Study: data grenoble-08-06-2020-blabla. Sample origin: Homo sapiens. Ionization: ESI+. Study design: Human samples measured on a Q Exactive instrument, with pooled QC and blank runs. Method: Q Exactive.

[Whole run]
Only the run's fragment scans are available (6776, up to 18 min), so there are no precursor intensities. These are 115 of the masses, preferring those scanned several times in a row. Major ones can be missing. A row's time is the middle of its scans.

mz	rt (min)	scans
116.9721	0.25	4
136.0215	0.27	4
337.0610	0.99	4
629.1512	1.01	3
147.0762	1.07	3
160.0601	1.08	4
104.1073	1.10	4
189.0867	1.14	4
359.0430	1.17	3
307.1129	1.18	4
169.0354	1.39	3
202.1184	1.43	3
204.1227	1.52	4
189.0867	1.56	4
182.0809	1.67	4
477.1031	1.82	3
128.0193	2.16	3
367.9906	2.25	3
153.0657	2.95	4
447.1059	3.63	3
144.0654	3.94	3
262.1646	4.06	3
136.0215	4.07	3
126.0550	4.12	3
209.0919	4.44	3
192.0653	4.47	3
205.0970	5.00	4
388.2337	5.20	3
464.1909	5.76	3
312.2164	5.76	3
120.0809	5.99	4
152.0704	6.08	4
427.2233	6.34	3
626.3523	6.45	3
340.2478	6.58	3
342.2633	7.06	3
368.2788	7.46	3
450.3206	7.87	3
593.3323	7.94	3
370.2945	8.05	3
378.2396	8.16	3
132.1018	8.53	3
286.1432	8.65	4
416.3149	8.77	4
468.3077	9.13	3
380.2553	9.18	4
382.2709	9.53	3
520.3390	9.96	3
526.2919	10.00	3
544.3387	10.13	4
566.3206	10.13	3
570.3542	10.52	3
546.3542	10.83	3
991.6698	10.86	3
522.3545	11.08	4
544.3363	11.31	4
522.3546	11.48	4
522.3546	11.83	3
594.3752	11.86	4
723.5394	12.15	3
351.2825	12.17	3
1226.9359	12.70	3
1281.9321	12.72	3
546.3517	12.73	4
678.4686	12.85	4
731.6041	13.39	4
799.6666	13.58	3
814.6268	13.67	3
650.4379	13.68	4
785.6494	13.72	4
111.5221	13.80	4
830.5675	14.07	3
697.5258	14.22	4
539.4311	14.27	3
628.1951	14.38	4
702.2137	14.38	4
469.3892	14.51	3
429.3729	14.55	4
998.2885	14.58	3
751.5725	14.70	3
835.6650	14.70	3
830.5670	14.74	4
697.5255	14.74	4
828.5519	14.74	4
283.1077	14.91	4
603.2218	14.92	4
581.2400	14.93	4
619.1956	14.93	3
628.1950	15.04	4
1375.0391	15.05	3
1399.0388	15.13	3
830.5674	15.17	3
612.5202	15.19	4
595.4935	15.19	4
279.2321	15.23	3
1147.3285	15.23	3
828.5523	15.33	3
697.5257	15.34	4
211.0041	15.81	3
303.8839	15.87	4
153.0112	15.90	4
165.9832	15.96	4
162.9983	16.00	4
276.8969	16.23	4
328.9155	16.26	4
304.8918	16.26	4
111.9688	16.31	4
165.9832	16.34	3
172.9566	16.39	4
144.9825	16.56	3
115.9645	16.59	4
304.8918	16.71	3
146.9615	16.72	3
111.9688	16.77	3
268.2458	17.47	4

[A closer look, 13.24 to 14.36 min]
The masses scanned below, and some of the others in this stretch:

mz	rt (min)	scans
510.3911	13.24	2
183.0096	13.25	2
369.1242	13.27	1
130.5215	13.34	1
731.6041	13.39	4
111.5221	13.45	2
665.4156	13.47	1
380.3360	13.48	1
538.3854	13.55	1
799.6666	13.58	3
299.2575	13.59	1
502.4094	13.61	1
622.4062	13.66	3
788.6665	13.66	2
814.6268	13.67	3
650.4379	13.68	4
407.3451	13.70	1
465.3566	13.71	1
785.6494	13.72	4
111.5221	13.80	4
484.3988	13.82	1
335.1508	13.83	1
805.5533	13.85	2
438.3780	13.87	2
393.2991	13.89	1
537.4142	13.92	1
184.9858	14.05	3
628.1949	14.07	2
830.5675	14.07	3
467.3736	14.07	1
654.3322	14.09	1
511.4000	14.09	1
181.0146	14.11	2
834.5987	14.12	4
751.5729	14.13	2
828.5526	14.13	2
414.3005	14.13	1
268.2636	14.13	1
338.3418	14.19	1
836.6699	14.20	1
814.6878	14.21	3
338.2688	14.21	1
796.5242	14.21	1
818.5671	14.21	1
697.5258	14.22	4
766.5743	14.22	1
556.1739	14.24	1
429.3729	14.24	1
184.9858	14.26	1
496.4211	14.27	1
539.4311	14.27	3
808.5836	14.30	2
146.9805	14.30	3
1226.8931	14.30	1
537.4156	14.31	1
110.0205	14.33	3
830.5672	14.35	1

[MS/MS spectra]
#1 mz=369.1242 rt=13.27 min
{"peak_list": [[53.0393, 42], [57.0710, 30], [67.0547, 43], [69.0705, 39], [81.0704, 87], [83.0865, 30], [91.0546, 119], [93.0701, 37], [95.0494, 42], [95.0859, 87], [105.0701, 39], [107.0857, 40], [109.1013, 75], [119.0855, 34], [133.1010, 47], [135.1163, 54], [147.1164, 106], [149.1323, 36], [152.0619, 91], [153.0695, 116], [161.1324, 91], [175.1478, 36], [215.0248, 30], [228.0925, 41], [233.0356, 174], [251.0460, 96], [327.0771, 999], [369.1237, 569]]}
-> Ion C21H22O4P+, likely [M+H]+ of C21H21O4P; structure open.

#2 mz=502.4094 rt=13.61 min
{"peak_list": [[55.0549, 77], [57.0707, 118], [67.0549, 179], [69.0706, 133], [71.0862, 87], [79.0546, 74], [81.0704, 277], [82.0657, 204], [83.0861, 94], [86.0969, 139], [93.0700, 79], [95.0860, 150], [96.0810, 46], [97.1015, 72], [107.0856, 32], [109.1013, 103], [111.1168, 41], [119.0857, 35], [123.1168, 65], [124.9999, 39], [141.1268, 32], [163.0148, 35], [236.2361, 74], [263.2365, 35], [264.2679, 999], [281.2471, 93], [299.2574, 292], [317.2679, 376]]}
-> Best ion formula, uncertain: C28H56NO6+.

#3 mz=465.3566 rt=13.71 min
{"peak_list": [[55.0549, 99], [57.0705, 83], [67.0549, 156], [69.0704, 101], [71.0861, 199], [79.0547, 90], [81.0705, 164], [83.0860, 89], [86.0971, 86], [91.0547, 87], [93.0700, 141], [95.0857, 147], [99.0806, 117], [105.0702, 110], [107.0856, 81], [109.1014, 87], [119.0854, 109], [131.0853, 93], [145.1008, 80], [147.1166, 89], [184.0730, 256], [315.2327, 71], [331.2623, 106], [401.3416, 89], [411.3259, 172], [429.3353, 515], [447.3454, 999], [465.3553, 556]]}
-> Mass differences fit 3 H2O to 411.3259. Fragments with one fitting formula: 147.1166 C11H15+, 131.0853 C10H11+, 119.0854 C9H11+, 109.1014 C8H13+, 107.0856 C8H11+, 105.0702 C8H9+, 99.0806 C6H11O+, 95.0857 C7H11+, 93.0700 C7H9+, 91.0547 C7H7+, 86.0971 C5H12N+, 83.0860 C6H11+, 81.0705 C6H9+, 79.0547 C6H7+, 71.0861 C5H11+, 69.0704 C5H9+, 67.0549 C5H7+, 57.0705 C4H9+, 55.0549 C4H7+. No formula scored well. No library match.

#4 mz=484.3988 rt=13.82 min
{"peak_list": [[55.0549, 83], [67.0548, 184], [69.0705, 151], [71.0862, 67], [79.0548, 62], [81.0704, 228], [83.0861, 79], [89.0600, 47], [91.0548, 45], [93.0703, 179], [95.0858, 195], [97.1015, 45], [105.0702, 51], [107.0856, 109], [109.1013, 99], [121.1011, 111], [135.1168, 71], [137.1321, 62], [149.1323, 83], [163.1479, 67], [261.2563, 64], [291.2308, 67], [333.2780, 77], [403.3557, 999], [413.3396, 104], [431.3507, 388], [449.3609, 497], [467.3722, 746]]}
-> Best ion formula, uncertain: C28H54NO5+.

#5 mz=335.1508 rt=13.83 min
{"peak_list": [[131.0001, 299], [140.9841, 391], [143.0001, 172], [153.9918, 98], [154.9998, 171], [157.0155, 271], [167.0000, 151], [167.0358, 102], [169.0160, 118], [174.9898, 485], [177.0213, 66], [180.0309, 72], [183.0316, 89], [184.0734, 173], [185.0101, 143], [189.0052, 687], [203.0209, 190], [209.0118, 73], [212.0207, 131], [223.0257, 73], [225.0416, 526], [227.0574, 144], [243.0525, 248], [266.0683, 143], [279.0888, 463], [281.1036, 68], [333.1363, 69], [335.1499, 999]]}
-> Reads as nickel adduct ion (NiC18H29O2+). Confidence 0.88.

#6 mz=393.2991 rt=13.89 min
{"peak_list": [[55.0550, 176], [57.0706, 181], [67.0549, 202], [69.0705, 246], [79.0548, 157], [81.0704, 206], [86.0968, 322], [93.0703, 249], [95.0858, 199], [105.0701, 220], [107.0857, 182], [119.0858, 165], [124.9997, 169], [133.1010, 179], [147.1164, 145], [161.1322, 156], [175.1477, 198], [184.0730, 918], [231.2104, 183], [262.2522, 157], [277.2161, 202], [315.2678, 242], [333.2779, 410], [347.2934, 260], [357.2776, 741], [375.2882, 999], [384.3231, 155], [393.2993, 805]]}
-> Fragments with one fitting formula: 133.1010 C10H13+, 119.0858 C9H11+, 107.0857 C8H11+, 105.0701 C8H9+, 95.0858 C7H11+, 93.0703 C7H9+, 86.0968 C5H12N+, 81.0704 C6H9+, 79.0548 C6H7+, 69.0705 C5H9+, 67.0549 C5H7+. No formula scored well. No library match.

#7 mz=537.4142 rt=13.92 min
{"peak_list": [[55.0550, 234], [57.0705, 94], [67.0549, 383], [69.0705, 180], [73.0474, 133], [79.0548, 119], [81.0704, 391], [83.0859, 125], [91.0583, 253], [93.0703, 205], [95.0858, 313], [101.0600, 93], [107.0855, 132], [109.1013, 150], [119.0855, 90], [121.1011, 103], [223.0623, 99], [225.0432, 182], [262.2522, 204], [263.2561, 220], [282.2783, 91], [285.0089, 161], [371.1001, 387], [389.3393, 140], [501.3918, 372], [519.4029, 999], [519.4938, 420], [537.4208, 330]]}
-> Fragments with one fitting formula: 121.1011 C9H13+, 119.0855 C9H11+, 109.1013 C8H13+, 107.0855 C8H11+, 101.0600 C5H9O2+, 95.0858 C7H11+, 93.0703 C7H9+, 83.0859 C6H11+, 81.0704 C6H9+, 79.0548 C6H7+, 69.0705 C5H9+, 67.0549 C5H7+, 57.0705 C4H9+. No formula scored well. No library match.

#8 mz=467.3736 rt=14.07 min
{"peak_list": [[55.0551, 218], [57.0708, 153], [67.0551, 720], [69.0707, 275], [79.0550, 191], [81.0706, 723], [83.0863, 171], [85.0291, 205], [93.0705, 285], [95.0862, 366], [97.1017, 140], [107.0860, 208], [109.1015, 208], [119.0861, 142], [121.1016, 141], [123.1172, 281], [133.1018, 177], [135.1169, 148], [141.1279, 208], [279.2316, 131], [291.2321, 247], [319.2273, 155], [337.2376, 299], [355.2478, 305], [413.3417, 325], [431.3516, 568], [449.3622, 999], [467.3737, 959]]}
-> Fragments with one fitting formula: 141.1279 C9H17O+, 135.1169 C10H15+, 133.1018 C10H13+, 123.1172 C9H15+, 121.1016 C9H13+, 119.0861 C9H11+, 109.1015 C8H13+, 107.0860 C8H11+, 97.1017 C7H13+, 95.0862 C7H11+, 93.0705 C7H9+. No formula scored well. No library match.

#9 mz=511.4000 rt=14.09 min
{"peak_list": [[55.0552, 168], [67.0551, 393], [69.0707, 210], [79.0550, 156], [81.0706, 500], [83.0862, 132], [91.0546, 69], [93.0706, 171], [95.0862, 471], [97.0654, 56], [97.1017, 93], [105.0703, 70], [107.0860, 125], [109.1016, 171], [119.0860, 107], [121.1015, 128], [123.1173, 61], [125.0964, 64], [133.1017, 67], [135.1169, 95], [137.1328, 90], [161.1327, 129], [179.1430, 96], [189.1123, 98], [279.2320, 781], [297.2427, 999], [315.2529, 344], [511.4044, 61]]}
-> Fragments with one fitting formula: 161.1327 C12H17+, 137.1328 C10H17+, 135.1169 C10H15+, 133.1017 C10H13+, 125.0964 C8H13O+, 123.1173 C9H15+, 121.1015 C9H13+, 119.0860 C9H11+, 109.1016 C8H13+, 107.0860 C8H11+, 105.0703 C8H9+, 97.1017 C7H13+, 97.0654 C6H9O+, 95.0862 C7H11+, 93.0706 C7H9+, 91.0546 C7H7+, 83.0862 C6H11+. No formula scored well. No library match.

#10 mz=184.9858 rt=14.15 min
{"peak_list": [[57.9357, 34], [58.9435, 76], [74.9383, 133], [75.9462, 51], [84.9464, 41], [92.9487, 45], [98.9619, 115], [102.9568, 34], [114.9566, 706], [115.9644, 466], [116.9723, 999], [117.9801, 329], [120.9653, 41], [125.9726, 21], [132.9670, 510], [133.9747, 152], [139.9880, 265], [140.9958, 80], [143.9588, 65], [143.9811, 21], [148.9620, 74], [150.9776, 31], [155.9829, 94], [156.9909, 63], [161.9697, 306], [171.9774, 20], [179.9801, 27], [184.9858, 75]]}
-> Likely inorganic or metal-containing ion. Confidence 0.80.

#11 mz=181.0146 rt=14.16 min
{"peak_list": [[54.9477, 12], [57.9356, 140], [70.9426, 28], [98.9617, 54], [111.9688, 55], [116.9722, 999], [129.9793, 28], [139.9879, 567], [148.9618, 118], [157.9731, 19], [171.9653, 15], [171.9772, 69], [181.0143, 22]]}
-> Likely inorganic or metal-containing ion. Confidence 0.80.

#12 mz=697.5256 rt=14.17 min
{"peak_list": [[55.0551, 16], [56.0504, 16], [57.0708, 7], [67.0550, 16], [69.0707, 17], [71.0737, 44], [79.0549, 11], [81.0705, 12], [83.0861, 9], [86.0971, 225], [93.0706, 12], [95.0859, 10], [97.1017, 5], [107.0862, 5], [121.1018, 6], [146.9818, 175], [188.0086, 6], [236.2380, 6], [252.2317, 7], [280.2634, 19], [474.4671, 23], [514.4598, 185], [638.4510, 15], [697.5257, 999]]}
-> Likely the lipid SM 32:1;O2 (C37H75N2O6P, [M+Na]+). Confidence 0.74.
Fragment ions: m/z 697.5257 C37H75N2NaO6P+ (precursor); m/z 638.4510 C34H66NNaO6P+ (C3H9N lost); m/z 514.4598 C32H61NNaO2+ (C5H14NO4P lost); m/z 474.4671 C32H60NO+; m/z 280.2634 C18H34NO+; m/z 146.9818 C2H5NaO4P+; m/z 95.0859 C7H11+; m/z 93.0706 C7H9+; m/z 86.0971 C5H12N+; m/z 81.0705 C6H9+; m/z 79.0549 C6H7+; m/z 69.0707 C5H9+; m/z 67.0550 C5H7+; m/z 56.0504 C3H6N+; m/z 55.0551 C4H7+

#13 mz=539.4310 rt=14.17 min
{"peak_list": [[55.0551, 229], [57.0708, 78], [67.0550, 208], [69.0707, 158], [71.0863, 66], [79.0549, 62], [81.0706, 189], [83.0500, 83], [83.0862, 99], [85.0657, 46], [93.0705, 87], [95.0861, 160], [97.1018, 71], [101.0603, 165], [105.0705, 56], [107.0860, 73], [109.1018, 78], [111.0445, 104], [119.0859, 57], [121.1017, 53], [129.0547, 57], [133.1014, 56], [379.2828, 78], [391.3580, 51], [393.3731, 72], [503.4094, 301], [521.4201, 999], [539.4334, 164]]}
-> Ranked ion formulas (unconfirmed): C32H59O6+, score 0.82. The first would be C32H58O6 as [M+H]+. If C32H59O6+: fragment formulas: 521.4201 C32H57O5+, 503.4094 C32H55O4+, 393.3731 C26H49O2+, 391.3580 C26H47O2+, 133.1014 C10H13+, 129.0547 C6H9O3+, 121.1017 C9H13+, 119.0859 C9H11+, 111.0445 C6H7O2+, 109.1018 C8H13+, 107.0860 C8H11+, 105.0705 C8H9+, 101.0603 C5H9O2+, 97.1018 C7H13+, 95.0861 C7H11+, 93.0705 C7H9+, 85.0657 C5H9O+, 83.0862 C6H11+, 83.0500 C5H7O+, 81.0706 C6H9+, 79.0549 C6H7+, 71.0863 C5H11+, 69.0707 C5H9+, 67.0550 C5H7+, 57.0708 C4H9+, 55.0551 C4H7+. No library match.

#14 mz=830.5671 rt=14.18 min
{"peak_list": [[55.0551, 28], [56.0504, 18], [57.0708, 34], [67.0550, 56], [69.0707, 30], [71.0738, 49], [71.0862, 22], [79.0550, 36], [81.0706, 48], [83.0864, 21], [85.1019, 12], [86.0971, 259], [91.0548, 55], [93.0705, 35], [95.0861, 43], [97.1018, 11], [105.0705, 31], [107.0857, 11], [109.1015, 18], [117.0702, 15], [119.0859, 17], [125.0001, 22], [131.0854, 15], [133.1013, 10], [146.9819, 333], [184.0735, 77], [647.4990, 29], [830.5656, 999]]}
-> Likely the lipid PC 38:5 (C46H82NO8P, [M+Na]+). Confidence 0.82.
Fragment ions: m/z 830.5656 C46H82NNaO8P+ (precursor); m/z 647.4990 C34H73NaO7P+ (C12H9NO lost); m/z 146.9819 C2H5NaO4P+; m/z 131.0854 C10H11+; m/z 119.0859 C9H11+; m/z 117.0702 C9H9+; m/z 109.1015 C8H13+; m/z 105.0705 C8H9+; m/z 95.0861 C7H11+; m/z 93.0705 C7H9+; m/z 91.0548 C7H7+; m/z 86.0971 C5H12N+; m/z 83.0864 C6H11+; m/z 81.0706 C6H9+; m/z 79.0550 C6H7+; m/z 71.0862 C5H11+; m/z 69.0707 C5H9+; m/z 67.0550 C5H7+; m/z 57.0708 C4H9+; m/z 56.0504 C3H6N+; m/z 55.0551 C4H7+

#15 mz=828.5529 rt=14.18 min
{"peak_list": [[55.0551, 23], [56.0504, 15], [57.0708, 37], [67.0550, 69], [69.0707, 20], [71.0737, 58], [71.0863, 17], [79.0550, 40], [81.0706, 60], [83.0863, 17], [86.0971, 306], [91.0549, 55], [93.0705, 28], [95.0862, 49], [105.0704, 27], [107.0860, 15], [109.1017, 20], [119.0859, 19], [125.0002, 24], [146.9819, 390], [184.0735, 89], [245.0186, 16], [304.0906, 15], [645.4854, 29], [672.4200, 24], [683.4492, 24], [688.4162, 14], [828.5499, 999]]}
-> Likely the lipid PC 38:6 (C46H80NO8P, [M+Na]+). Confidence 0.82.
Fragment ions: m/z 828.5499 C46H80NNaO8P+ (precursor); m/z 146.9819 C2H5NaO4P+; m/z 119.0859 C9H11+; m/z 109.1017 C8H13+; m/z 105.0704 C8H9+; m/z 95.0862 C7H11+; m/z 93.0705 C7H9+; m/z 91.0549 C7H7+; m/z 86.0971 C5H12N+; m/z 83.0863 C6H11+; m/z 81.0706 C6H9+; m/z 79.0550 C6H7+; m/z 71.0863 C5H11+; m/z 69.0707 C5H9+; m/z 67.0550 C5H7+; m/z 57.0708 C4H9+; m/z 55.0551 C4H7+

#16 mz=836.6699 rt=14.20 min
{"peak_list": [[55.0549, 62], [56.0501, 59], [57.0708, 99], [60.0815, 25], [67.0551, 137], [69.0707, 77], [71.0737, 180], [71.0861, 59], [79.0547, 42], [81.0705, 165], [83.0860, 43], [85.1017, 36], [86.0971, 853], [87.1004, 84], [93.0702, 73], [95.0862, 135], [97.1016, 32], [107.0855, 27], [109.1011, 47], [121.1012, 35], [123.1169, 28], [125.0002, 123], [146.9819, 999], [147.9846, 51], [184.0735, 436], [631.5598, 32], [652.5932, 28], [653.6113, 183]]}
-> Fragments with one fitting formula: 95.0862 C7H11+, 93.0702 C7H9+, 86.0971 C5H12N+, 81.0705 C6H9+, 71.0861 C5H11+, 56.0501 C3H6N+. No formula scored well. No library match.

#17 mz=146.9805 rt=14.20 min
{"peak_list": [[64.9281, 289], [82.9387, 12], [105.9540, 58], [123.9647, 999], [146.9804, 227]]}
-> Reads as magnesium adduct ion (MgC2H4N2O2Cl+). Confidence 0.69.

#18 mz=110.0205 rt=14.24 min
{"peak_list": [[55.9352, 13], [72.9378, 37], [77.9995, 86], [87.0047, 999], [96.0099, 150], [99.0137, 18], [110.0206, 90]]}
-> Likely inorganic or metal-containing ion. Confidence 0.92.

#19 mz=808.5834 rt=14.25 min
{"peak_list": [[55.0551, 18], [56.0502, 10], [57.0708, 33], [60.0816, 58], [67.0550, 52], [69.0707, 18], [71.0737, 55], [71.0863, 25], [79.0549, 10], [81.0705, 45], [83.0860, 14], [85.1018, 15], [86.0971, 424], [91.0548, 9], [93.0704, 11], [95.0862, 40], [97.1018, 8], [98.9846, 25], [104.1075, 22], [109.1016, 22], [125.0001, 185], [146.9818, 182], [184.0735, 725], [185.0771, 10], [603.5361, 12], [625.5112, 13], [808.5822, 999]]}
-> Best ion formula, uncertain: C44H84NNaO8P+. Confidence 0.52. Class: Glycerophospholipids.
Fragment ions: m/z 808.5822 C44H84NNaO8P+ (precursor); m/z 146.9818 C2H5NaO4P+; m/z 95.0862 C7H11+; m/z 86.0971 C5H12N+; m/z 81.0705 C6H9+; m/z 67.0550 C5H7+; m/z 60.0816 C3H10N+; m/z 57.0708 C4H9+

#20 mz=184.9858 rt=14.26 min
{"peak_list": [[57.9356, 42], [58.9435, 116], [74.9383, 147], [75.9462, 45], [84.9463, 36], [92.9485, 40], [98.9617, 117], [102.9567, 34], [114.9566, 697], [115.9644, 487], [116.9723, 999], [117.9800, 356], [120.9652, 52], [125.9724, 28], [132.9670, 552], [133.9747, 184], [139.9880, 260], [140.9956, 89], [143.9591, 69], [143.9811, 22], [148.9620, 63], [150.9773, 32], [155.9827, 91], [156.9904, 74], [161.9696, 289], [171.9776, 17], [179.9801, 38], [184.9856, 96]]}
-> Likely inorganic or metal-containing ion. Confidence 0.80.

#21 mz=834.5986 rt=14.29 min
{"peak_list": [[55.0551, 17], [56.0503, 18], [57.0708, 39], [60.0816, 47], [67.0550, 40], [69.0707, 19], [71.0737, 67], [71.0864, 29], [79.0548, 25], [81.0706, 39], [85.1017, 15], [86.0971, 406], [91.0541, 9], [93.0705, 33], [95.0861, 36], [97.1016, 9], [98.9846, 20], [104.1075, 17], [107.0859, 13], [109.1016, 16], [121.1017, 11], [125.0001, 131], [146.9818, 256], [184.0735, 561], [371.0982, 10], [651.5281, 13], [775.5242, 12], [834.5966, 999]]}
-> Fragments with one fitting formula: 95.0861 C7H11+, 93.0705 C7H9+, 86.0971 C5H12N+. No formula scored well. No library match.

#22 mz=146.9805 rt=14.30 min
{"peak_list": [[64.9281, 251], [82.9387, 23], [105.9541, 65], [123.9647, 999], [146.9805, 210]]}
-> Reads as magnesium adduct ion (MgC2H4N2O2Cl+). Confidence 0.69.

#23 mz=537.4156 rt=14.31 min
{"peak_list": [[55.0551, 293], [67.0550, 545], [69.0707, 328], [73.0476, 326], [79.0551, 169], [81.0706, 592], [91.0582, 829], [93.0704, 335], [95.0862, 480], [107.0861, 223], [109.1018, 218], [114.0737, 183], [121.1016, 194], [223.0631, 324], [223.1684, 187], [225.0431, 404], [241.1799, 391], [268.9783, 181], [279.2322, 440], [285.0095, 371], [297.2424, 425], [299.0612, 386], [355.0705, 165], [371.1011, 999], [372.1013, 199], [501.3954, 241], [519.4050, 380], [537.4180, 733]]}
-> Mass differences fit 2 H2O to 501.3954. Fragments with one fitting formula: 121.1016 C9H13+, 109.1018 C8H13+, 107.0861 C8H11+, 95.0862 C7H11+, 93.0704 C7H9+, 81.0706 C6H9+. No formula scored well. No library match.

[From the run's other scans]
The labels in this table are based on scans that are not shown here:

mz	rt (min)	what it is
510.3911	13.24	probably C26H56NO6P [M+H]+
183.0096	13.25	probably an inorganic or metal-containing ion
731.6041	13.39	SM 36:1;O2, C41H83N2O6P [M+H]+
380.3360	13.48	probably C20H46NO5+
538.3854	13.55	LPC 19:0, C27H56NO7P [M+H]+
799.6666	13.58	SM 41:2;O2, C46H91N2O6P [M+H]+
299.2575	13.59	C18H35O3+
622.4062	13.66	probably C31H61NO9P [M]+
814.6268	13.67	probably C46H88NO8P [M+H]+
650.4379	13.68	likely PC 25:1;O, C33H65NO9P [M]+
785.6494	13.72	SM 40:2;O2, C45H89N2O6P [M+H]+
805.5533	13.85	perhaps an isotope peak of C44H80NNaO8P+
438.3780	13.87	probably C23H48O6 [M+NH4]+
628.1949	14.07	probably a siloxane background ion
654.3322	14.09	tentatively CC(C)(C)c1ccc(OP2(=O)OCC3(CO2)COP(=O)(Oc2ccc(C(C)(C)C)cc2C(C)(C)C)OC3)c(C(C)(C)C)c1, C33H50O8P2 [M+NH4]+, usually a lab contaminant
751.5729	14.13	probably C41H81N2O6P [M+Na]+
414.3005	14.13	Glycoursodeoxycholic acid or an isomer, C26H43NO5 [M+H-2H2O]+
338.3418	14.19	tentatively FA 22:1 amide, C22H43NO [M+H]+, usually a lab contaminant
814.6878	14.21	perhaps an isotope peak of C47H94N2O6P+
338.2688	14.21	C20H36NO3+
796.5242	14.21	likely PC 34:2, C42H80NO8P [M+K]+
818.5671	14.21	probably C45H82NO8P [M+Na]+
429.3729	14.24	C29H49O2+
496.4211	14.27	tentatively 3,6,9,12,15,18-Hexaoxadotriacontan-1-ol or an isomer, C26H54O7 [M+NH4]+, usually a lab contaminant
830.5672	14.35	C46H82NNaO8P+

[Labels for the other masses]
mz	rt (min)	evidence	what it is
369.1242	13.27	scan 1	probably C21H21O4P [M+H]+
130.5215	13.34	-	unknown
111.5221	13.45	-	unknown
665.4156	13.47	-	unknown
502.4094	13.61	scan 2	tentatively C28H56NO6+
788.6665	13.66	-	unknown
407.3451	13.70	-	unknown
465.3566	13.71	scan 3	unknown
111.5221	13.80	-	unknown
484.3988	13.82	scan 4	tentatively C28H54NO5+
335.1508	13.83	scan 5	probably a nickel adduct ion
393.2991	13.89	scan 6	unknown
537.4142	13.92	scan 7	unknown
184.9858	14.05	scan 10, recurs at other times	probably an inorganic or metal-containing ion (perhaps background, or a peak's tail)
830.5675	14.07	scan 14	likely PC 38:5, C46H82NO8P [M+Na]+
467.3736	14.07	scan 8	unknown
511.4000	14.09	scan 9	unknown
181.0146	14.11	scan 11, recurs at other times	probably an inorganic or metal-containing ion (perhaps background, or a peak's tail)
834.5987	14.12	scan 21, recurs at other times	unknown (perhaps background, or a peak's tail)
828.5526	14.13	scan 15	likely PC 38:6, C46H80NO8P [M+Na]+
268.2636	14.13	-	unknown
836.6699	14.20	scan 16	unknown
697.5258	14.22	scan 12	likely SM 32:1;O2, C37H75N2O6P [M+Na]+
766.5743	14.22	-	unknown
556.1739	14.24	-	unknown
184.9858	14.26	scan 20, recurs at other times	probably an inorganic or metal-containing ion (perhaps background, or a peak's tail)
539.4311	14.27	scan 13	unknown
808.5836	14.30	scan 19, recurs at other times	tentatively C44H84NNaO8P+ (perhaps background, or a peak's tail)
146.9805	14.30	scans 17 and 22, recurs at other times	probably a magnesium adduct ion (perhaps background, or a peak's tail)
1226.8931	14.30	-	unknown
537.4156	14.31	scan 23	unknown
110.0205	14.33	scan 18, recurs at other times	probably an inorganic or metal-containing ion (perhaps background, or a peak's tail)